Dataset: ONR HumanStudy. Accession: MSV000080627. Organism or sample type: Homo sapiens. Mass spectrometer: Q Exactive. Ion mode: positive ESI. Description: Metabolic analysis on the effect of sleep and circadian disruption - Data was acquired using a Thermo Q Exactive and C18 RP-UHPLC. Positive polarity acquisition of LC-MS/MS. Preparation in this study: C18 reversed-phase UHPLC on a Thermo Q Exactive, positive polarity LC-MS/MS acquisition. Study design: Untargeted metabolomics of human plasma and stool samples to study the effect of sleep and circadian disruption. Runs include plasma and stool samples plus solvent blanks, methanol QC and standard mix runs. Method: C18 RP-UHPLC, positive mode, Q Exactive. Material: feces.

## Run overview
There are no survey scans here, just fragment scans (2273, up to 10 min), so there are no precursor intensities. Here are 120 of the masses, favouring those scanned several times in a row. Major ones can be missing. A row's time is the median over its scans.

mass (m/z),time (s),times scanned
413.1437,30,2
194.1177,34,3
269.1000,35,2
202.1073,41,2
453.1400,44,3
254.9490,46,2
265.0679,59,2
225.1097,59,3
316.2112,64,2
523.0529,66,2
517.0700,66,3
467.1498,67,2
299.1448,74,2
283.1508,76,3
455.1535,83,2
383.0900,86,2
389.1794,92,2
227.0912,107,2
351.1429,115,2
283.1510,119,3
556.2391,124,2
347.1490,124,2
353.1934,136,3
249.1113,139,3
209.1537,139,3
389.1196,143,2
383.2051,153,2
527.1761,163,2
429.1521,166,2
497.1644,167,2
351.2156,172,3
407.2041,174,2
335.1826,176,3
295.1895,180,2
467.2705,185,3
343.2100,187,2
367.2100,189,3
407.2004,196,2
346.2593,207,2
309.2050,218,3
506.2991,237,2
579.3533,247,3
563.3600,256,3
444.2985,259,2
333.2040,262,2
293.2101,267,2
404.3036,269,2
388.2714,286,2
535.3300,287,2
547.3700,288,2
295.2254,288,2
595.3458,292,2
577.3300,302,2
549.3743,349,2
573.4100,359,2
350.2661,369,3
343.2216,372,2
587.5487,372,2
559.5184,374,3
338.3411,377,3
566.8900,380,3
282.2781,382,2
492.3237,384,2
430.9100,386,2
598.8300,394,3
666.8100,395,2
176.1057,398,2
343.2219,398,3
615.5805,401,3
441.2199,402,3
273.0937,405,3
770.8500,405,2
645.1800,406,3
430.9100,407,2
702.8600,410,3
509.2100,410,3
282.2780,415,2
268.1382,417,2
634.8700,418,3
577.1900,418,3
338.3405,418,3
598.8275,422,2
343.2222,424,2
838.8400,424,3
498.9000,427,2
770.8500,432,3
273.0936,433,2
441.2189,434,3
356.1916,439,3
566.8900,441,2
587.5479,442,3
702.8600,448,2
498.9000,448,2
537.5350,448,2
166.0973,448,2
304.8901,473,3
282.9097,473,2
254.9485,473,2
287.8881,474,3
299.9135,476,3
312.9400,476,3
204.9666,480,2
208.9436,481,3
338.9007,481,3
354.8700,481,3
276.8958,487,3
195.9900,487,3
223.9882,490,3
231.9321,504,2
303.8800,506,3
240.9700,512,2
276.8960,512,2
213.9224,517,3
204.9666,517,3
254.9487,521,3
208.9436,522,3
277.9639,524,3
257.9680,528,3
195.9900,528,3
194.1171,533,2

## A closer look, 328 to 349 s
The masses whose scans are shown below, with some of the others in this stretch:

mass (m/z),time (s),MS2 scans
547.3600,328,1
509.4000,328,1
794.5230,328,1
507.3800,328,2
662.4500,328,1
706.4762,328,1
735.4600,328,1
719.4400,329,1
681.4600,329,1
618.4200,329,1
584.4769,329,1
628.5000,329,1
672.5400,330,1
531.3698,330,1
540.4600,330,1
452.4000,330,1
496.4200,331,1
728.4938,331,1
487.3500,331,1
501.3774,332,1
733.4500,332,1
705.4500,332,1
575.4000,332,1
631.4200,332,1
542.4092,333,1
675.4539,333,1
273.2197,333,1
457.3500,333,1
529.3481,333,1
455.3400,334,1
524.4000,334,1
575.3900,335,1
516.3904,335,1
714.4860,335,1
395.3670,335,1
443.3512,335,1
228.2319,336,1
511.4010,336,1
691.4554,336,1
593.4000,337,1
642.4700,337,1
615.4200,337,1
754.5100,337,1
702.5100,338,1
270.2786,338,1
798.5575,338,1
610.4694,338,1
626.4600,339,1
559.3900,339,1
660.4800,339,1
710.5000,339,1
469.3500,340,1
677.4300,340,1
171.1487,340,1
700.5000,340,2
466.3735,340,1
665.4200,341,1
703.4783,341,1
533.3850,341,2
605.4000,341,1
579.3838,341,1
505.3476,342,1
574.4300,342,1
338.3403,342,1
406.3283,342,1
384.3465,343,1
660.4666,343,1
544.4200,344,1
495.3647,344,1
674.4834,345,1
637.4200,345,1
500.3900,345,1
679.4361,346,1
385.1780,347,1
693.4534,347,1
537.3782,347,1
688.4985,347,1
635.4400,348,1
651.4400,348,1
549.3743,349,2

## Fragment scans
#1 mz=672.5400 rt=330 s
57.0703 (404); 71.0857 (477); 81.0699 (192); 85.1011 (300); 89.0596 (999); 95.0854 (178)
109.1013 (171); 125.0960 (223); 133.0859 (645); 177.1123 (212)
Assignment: Tentatively CCCCCCCCCCCCCCCCCCc1ccc(OCCOCCOCCOCCOCCOCCOCCO)cc1 or a related isomer (C38H70O8, [M+NH4]+). Estimated probability 0.52.
Chance of each structure for C38H70O8 [M+NH4]+: 26% CCCCCCCCCCCCCCCCCCc1ccc(OCCOCCOCCOCCOCCOCCOCCO)cc1; 5% CCCCCCCCCOCCOCCOCCOCCOCCOCCOCCOc1ccc(CCCCCCCCC)cc1 (in silico); 69% not listed

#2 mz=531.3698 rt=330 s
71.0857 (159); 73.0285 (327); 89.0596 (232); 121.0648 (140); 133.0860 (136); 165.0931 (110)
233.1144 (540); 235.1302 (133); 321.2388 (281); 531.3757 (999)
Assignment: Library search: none. No confident formula. By mass alone: 89.0596 C4H9O2+, 73.0285 C3H5O2+, 71.0857 C5H11+. Often a marker: 89.0596 (polyethylene glycol unit); isomers are possible.

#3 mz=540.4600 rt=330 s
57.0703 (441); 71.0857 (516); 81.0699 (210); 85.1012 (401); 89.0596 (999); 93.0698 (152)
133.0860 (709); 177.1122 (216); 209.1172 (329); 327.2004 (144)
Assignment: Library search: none. No confident formula. By mass alone: 89.0596 C4H9O2+, 85.1012 C6H13+, 81.0699 C6H9+, 71.0857 C5H11+, 57.0703 C4H9+. Often a marker: 89.0596 (polyethylene glycol unit); isomers are possible.

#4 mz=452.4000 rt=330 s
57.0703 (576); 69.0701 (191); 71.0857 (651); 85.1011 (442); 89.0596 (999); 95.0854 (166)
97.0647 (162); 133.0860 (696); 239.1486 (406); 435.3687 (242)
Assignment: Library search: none. No confident formula. By mass alone: 89.0596 C4H9O2+, 85.1011 C6H13+, 71.0857 C5H11+, 69.0701 C5H9+, 57.0703 C4H9+. Often a marker: 89.0596 (polyethylene glycol unit); isomers are possible.

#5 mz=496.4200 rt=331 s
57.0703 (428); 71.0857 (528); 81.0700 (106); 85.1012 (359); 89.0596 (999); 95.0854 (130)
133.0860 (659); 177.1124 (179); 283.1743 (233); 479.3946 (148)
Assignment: Tentatively 3,6,9,12,15,18-Hexaoxadotriacontan-1-ol, CCCCCCCCCCCCCCOCCOCCOCCOCCOCCOCCO or a related isomer (C26H54O7, [M+NH4]+). Estimated probability 0.64.

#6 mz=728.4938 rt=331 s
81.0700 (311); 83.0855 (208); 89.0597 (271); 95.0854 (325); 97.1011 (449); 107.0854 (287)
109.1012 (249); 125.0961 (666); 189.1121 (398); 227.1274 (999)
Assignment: Tentative composition C39H70NO11+.

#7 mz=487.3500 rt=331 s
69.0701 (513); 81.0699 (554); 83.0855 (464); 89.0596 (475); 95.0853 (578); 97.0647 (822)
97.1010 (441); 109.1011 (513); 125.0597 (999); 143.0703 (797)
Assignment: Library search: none. No confident formula. By mass alone: 97.1010 C7H13+, 89.0596 C4H9O2+, 83.0855 C6H11+, 81.0699 C6H9+, 69.0701 C5H9+. Often a marker: 89.0596 (polyethylene glycol unit); isomers are possible.

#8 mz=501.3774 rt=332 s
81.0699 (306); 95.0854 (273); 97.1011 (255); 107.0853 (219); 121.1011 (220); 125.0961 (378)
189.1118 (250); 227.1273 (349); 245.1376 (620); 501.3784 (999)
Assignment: Elutes with scan 5, and the two masses fit one molecule, C26H54O7, as [M+NH4]+ there and [M+Na]+ here. Tentatively 3,6,9,12,15,18-Hexaoxadotriacontan-1-ol, CCCCCCCCCCCCCCOCCOCCOCCOCCOCCOCCO or a related isomer (C26H54O7, [M+Na]+). Estimated probability 0.58. Likely class: Organooxygen compounds. This ion alone may not settle the call.

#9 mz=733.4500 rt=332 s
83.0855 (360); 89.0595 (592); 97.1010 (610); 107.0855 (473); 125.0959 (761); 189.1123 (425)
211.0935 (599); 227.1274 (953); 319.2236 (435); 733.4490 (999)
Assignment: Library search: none. No confident formula. By mass alone: 107.0855 C8H11+, 97.1010 C7H13+, 89.0595 C4H9O2+, 83.0855 C6H11+. Often a marker: 89.0595 (polyethylene glycol unit); isomers are possible.

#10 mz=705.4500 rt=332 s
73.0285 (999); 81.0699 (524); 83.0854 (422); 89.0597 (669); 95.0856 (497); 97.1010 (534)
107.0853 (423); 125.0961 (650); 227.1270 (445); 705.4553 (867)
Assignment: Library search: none. No confident formula. By mass alone: 97.1010 C7H13+, 95.0856 C7H11+, 89.0597 C4H9O2+, 81.0699 C6H9+, 73.0285 C3H5O2+. Often a marker: 89.0597 (polyethylene glycol unit); isomers are possible.

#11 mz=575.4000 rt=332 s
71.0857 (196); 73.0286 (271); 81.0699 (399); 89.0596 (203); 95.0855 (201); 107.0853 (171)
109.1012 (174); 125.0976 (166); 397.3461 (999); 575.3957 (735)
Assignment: Tentative composition C30H56NO9+. What was isolated is the M+1 isotope of that ion. Estimated probability 0.63.

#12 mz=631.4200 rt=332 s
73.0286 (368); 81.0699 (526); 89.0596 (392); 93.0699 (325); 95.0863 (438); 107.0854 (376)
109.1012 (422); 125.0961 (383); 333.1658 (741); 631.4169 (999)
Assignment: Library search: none. Ranked ion formulas (unconfirmed): C37H59O8+, score 0.27. By mass alone: 109.1012 C8H13+, 95.0863 C7H11+, 89.0596 C4H9O2+, 81.0699 C6H9+, 73.0286 C3H5O2+. Often a marker: 89.0596 (polyethylene glycol unit); isomers are possible.

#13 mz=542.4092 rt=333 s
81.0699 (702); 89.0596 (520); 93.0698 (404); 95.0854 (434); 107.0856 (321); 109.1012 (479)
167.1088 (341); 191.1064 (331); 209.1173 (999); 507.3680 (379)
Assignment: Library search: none. Ranked ion formulas (unconfirmed): C30H56NO7+, score 0.12. By mass alone: 109.1012 C8H13+, 107.0856 C8H11+, 93.0698 C7H9+, 89.0596 C4H9O2+, 81.0699 C6H9+. Often a marker: 89.0596 (polyethylene glycol unit); isomers are possible.

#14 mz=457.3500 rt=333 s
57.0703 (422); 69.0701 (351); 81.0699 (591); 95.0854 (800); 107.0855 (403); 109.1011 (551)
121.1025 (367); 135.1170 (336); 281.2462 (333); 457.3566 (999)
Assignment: Tentative composition C26H49O6+. This ion alone may not settle the call. Estimated probability 0.69.

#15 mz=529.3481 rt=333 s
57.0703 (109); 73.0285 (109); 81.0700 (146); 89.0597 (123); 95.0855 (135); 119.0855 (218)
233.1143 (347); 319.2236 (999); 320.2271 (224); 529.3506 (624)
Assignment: C30H50NaO6+; most likely C30H50O6 as [M+Na]+. No structure assigned. Estimated probability 0.77.

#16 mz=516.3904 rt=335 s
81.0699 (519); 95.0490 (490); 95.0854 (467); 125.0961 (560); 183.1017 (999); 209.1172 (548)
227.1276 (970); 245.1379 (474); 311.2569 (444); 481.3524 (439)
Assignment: Composition C28H54NO7+; not identified further. Estimated probability 0.97. Likely class: Glycerolipids.

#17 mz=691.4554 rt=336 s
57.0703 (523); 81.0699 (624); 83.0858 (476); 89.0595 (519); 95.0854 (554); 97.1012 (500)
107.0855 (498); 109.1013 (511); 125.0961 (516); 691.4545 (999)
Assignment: C34H68NaO12+; most likely C34H68O12 as [M+Na]+. No structure assigned. This ion alone may not settle the call. Estimated probability 0.90.

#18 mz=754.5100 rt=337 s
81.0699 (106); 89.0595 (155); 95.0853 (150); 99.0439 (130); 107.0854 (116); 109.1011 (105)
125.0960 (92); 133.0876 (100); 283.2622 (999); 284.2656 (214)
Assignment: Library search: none. No confident formula. By mass alone: 109.1011 C8H13+, 107.0854 C8H11+, 89.0595 C4H9O2+, 81.0699 C6H9+. Often a marker: 89.0595 (polyethylene glycol unit); isomers are possible.

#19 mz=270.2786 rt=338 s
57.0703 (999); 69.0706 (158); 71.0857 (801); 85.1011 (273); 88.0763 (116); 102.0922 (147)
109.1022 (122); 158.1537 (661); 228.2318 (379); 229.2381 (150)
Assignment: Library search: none. Ranked ion formulas (unconfirmed): C17H36NO+, score 0.73. If right, neutral C17H35NO, [M+H]+. Mass differences fit C3H6 to 228.2318. By mass alone: 88.0763 C4H10NO+, 85.1011 C6H13+, 71.0857 C5H11+, 69.0706 C5H9+, 57.0703 C4H9+.

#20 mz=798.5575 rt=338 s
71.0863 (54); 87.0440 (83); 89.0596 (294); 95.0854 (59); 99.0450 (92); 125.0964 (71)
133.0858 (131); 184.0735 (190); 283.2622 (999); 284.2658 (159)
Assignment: Probably PC 36:4;O, C44H80NO9P, as [M+H]+. A better scan would help confirm this. Estimated probability 0.84.

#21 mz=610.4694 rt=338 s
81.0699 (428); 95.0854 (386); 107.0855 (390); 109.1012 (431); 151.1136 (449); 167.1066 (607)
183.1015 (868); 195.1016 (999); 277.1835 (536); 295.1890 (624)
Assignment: Tentative composition C35H64NO7+. Estimated probability 0.54.

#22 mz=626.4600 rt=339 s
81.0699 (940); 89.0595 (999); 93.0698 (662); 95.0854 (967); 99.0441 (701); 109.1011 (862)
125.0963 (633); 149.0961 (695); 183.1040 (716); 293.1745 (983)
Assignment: Tentative composition C35H64NO8+. Estimated probability 0.67.

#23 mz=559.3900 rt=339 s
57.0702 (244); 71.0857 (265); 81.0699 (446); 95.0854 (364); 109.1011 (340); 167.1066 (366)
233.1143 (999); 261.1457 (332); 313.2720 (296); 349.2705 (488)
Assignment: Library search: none. No confident formula. By mass alone: 109.1011 C8H13+, 81.0699 C6H9+, 71.0857 C5H11+, 57.0702 C4H9+.

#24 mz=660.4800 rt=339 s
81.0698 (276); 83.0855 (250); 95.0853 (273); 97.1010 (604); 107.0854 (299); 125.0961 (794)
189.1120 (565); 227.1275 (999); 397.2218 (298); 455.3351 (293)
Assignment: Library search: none. Ranked ion formulas (unconfirmed): C39H66NO7+, score 0.29. By mass alone: 97.1010 C7H13+, 83.0855 C6H11+, 81.0698 C6H9+.

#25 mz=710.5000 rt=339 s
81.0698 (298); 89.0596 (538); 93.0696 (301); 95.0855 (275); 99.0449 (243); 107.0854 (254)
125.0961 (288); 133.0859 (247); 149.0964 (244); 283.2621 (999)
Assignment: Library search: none. No confident formula. By mass alone: 95.0855 C7H11+, 89.0596 C4H9O2+, 81.0698 C6H9+. Often a marker: 89.0596 (polyethylene glycol unit); isomers are possible.

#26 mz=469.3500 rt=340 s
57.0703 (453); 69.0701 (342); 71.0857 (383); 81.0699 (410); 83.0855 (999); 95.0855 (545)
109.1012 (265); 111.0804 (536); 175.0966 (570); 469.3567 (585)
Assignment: Tentative composition C27H49O6+. Estimated probability 0.88.

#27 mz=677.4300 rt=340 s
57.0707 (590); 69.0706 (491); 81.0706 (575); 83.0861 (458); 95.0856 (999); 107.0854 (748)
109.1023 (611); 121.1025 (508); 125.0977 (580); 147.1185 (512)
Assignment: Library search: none. No confident formula. By mass alone: 121.1025 C9H13+, 109.1023 C8H13+, 95.0856 C7H11+, 81.0706 C6H9+, 57.0707 C4H9+.

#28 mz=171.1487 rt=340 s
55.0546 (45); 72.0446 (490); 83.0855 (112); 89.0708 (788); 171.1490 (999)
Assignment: C9H19N2O+; most likely C9H18N2O as [M+H]+. No structure assigned. Estimated probability 0.90.
Chance of each structure for C9H18N2O [M+H]+: 28% 3-Cyclohexyl-1,1-dimethylurea, CN(C)C(=O)NC1CCCCC1; 72% not listed

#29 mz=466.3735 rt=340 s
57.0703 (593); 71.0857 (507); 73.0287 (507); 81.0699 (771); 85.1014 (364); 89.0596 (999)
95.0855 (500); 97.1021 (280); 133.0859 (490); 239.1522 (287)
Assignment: Composition C24H52NO7+; not identified further. Estimated probability 0.99.

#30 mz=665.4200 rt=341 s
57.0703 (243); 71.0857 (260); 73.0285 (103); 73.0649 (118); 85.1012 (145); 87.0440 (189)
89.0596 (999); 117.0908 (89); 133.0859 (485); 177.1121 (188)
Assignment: Tentative composition C35H62NaO10+.

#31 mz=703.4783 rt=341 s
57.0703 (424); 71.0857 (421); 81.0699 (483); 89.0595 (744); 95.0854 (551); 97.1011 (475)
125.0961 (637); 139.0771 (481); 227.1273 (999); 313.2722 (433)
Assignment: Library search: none. No confident formula. By mass alone: 97.1011 C7H13+, 89.0595 C4H9O2+, 81.0699 C6H9+, 71.0857 C5H11+, 57.0703 C4H9+. Often a marker: 89.0595 (polyethylene glycol unit); isomers are possible.

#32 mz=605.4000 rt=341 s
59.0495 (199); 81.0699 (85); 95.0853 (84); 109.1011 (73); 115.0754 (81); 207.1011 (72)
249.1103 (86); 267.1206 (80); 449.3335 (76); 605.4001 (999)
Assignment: Tentative composition C30H62KO9+. This ion alone may not settle the call. Estimated probability 0.59.

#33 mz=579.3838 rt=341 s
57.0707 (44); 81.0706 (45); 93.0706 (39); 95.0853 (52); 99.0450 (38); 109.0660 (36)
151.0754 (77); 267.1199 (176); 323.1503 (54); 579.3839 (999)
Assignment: C31H56NaO8+; most likely C31H56O8 as [M+Na]+. No structure assigned. Estimated probability 0.76.

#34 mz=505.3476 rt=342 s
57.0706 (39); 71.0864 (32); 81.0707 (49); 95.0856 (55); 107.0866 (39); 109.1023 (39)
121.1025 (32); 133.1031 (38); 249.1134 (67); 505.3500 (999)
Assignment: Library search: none. Ranked ion formulas (unconfirmed): C30H49O6+, score 0.11. By mass alone: 109.1023 C8H13+, 107.0866 C8H11+, 95.0856 C7H11+, 81.0707 C6H9+, 57.0706 C4H9+.

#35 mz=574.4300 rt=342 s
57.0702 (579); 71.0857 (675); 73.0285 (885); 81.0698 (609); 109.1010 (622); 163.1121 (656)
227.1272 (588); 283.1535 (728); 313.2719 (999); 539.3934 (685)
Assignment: Appears at about the same time as scan 33, and together they fit one molecule, C31H56O8, as [M+Na]+ there and [M+NH4]+ here. So this ion is probably C31H60NO8+.

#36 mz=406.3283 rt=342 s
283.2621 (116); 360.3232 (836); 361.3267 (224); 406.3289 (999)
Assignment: Tentative composition C25H44NO3+. A better scan would help confirm this. Estimated probability 0.54.
Chance of each structure for C25H43NO3 [M+H]+: 9% 2-amino-3-(4-hexadecoxyphenyl)propanoic acid, CCCCCCCCCCCCCCCCOc1ccc(CC(N)C(=O)O)cc1; 4% 2-(hexadecylamino)-3-(4-hydroxyphenyl)propanoic acid, CCCCCCCCCCCCCCCCNC(Cc1ccc(O)cc1)C(=O)O; 87% not listed

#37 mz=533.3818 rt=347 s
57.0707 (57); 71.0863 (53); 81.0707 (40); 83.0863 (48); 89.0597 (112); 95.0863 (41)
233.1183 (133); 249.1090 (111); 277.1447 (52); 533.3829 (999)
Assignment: Tentative composition C30H54NaO6+. This ion alone may not settle the call. Estimated probability 0.72.

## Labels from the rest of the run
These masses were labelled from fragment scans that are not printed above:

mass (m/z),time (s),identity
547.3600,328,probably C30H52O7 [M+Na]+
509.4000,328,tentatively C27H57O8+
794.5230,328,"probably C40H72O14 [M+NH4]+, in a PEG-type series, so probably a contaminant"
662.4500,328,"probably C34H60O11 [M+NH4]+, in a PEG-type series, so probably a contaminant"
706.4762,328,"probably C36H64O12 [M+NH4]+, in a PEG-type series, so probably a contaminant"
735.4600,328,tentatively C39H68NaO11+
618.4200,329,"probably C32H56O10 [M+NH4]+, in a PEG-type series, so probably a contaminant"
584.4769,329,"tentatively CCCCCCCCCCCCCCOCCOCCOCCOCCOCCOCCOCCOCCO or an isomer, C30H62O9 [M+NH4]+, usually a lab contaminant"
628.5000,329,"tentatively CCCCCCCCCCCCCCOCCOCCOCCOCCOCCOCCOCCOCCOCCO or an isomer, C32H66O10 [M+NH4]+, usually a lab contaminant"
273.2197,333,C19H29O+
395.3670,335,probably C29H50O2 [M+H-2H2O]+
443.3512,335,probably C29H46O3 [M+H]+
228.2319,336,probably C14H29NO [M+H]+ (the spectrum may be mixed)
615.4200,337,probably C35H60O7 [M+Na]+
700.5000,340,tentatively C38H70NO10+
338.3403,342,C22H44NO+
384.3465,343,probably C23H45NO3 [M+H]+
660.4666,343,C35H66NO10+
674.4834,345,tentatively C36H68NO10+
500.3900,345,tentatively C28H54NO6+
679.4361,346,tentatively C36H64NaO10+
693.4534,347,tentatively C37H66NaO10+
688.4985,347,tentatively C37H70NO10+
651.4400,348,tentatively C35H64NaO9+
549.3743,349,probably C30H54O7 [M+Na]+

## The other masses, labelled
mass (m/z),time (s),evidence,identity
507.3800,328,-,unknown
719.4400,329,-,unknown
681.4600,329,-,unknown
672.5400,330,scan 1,"tentatively CCCCCCCCCCCCCCCCCCc1ccc(OCCOCCOCCOCCOCCOCCOCCO)cc1 or an isomer, C38H70O8 [M+NH4]+, usually a lab contaminant"
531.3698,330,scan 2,unknown
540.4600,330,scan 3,unknown
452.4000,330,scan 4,unknown
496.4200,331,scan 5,"tentatively 3,6,9,12,15,18-Hexaoxadotriacontan-1-ol or an isomer, C26H54O7 [M+NH4]+, usually a lab contaminant"
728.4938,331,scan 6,tentatively C39H70NO11+
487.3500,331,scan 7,unknown
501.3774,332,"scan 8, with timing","probably [M+Na]+ of the molecule that gives 496.4200 (tentatively 3,6,9,12,15,18-Hexaoxadotriacontan-1-ol or an isomer), usually a lab contaminant"
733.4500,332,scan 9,unknown
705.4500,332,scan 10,unknown
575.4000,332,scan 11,perhaps an isotope peak of C30H56NO9+
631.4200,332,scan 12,unknown
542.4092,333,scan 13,unknown
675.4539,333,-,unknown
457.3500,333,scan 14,tentatively C26H49O6+
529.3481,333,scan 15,probably C30H50O6 [M+Na]+
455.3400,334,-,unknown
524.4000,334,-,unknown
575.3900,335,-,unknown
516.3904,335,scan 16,C28H54NO7+
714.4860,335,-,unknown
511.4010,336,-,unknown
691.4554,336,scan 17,probably C34H68O12 [M+Na]+
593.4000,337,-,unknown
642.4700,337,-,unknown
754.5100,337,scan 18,unknown
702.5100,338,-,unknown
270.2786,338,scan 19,unknown
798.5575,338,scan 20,"likely PC 36:4;O, C44H80NO9P [M+H]+"
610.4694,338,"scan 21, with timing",probably [M+NH4]+ of the molecule that gives 615.4200 (C35H60O7)
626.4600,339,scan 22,tentatively C35H64NO8+
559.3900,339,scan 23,unknown
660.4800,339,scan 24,unknown
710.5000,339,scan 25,unknown
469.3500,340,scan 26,tentatively C27H49O6+
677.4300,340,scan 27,unknown
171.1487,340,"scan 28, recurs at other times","probably C9H18N2O [M+H]+ (perhaps background, or a peak's tail)"
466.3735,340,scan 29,C24H52NO7+
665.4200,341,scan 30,tentatively C35H62NaO10+
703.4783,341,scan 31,unknown
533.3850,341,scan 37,tentatively C30H54NaO6+
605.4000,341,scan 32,tentatively C30H62KO9+
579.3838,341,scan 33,probably C31H56O8 [M+Na]+
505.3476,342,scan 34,unknown
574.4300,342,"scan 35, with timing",probably [M+NH4]+ of the molecule that gives 579.3838 (C31H56O8)
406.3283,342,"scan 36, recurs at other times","tentatively C25H44NO3+ (perhaps background, or a peak's tail)"
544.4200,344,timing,probably [M+NH4]+ of the molecule that gives 549.3743 (C30H54O7)
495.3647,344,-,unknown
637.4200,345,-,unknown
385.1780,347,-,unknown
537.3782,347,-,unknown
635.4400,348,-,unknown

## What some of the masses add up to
- At 331 s, 2 masses probably come from one molecule, tentatively 3,6,9,12,15,18-Hexaoxadotriacontan-1-ol or an isomer (C26H54O7), usually a lab contaminant: 496.4200 [M+NH4]+ and 501.3774 [M+Na]+.
- At 337 s, 2 masses probably come from one molecule, C35H60O7: 615.4200 [M+Na]+ and 610.4694 [M+NH4]+.
- At 341 s, 2 masses probably come from one molecule, C31H56O8: 579.3838 [M+Na]+ and 574.4300 [M+NH4]+.
- At 349 s, 2 masses probably come from one molecule, C30H54O7: 549.3743 [M+Na]+ and 544.4200 [M+NH4]+.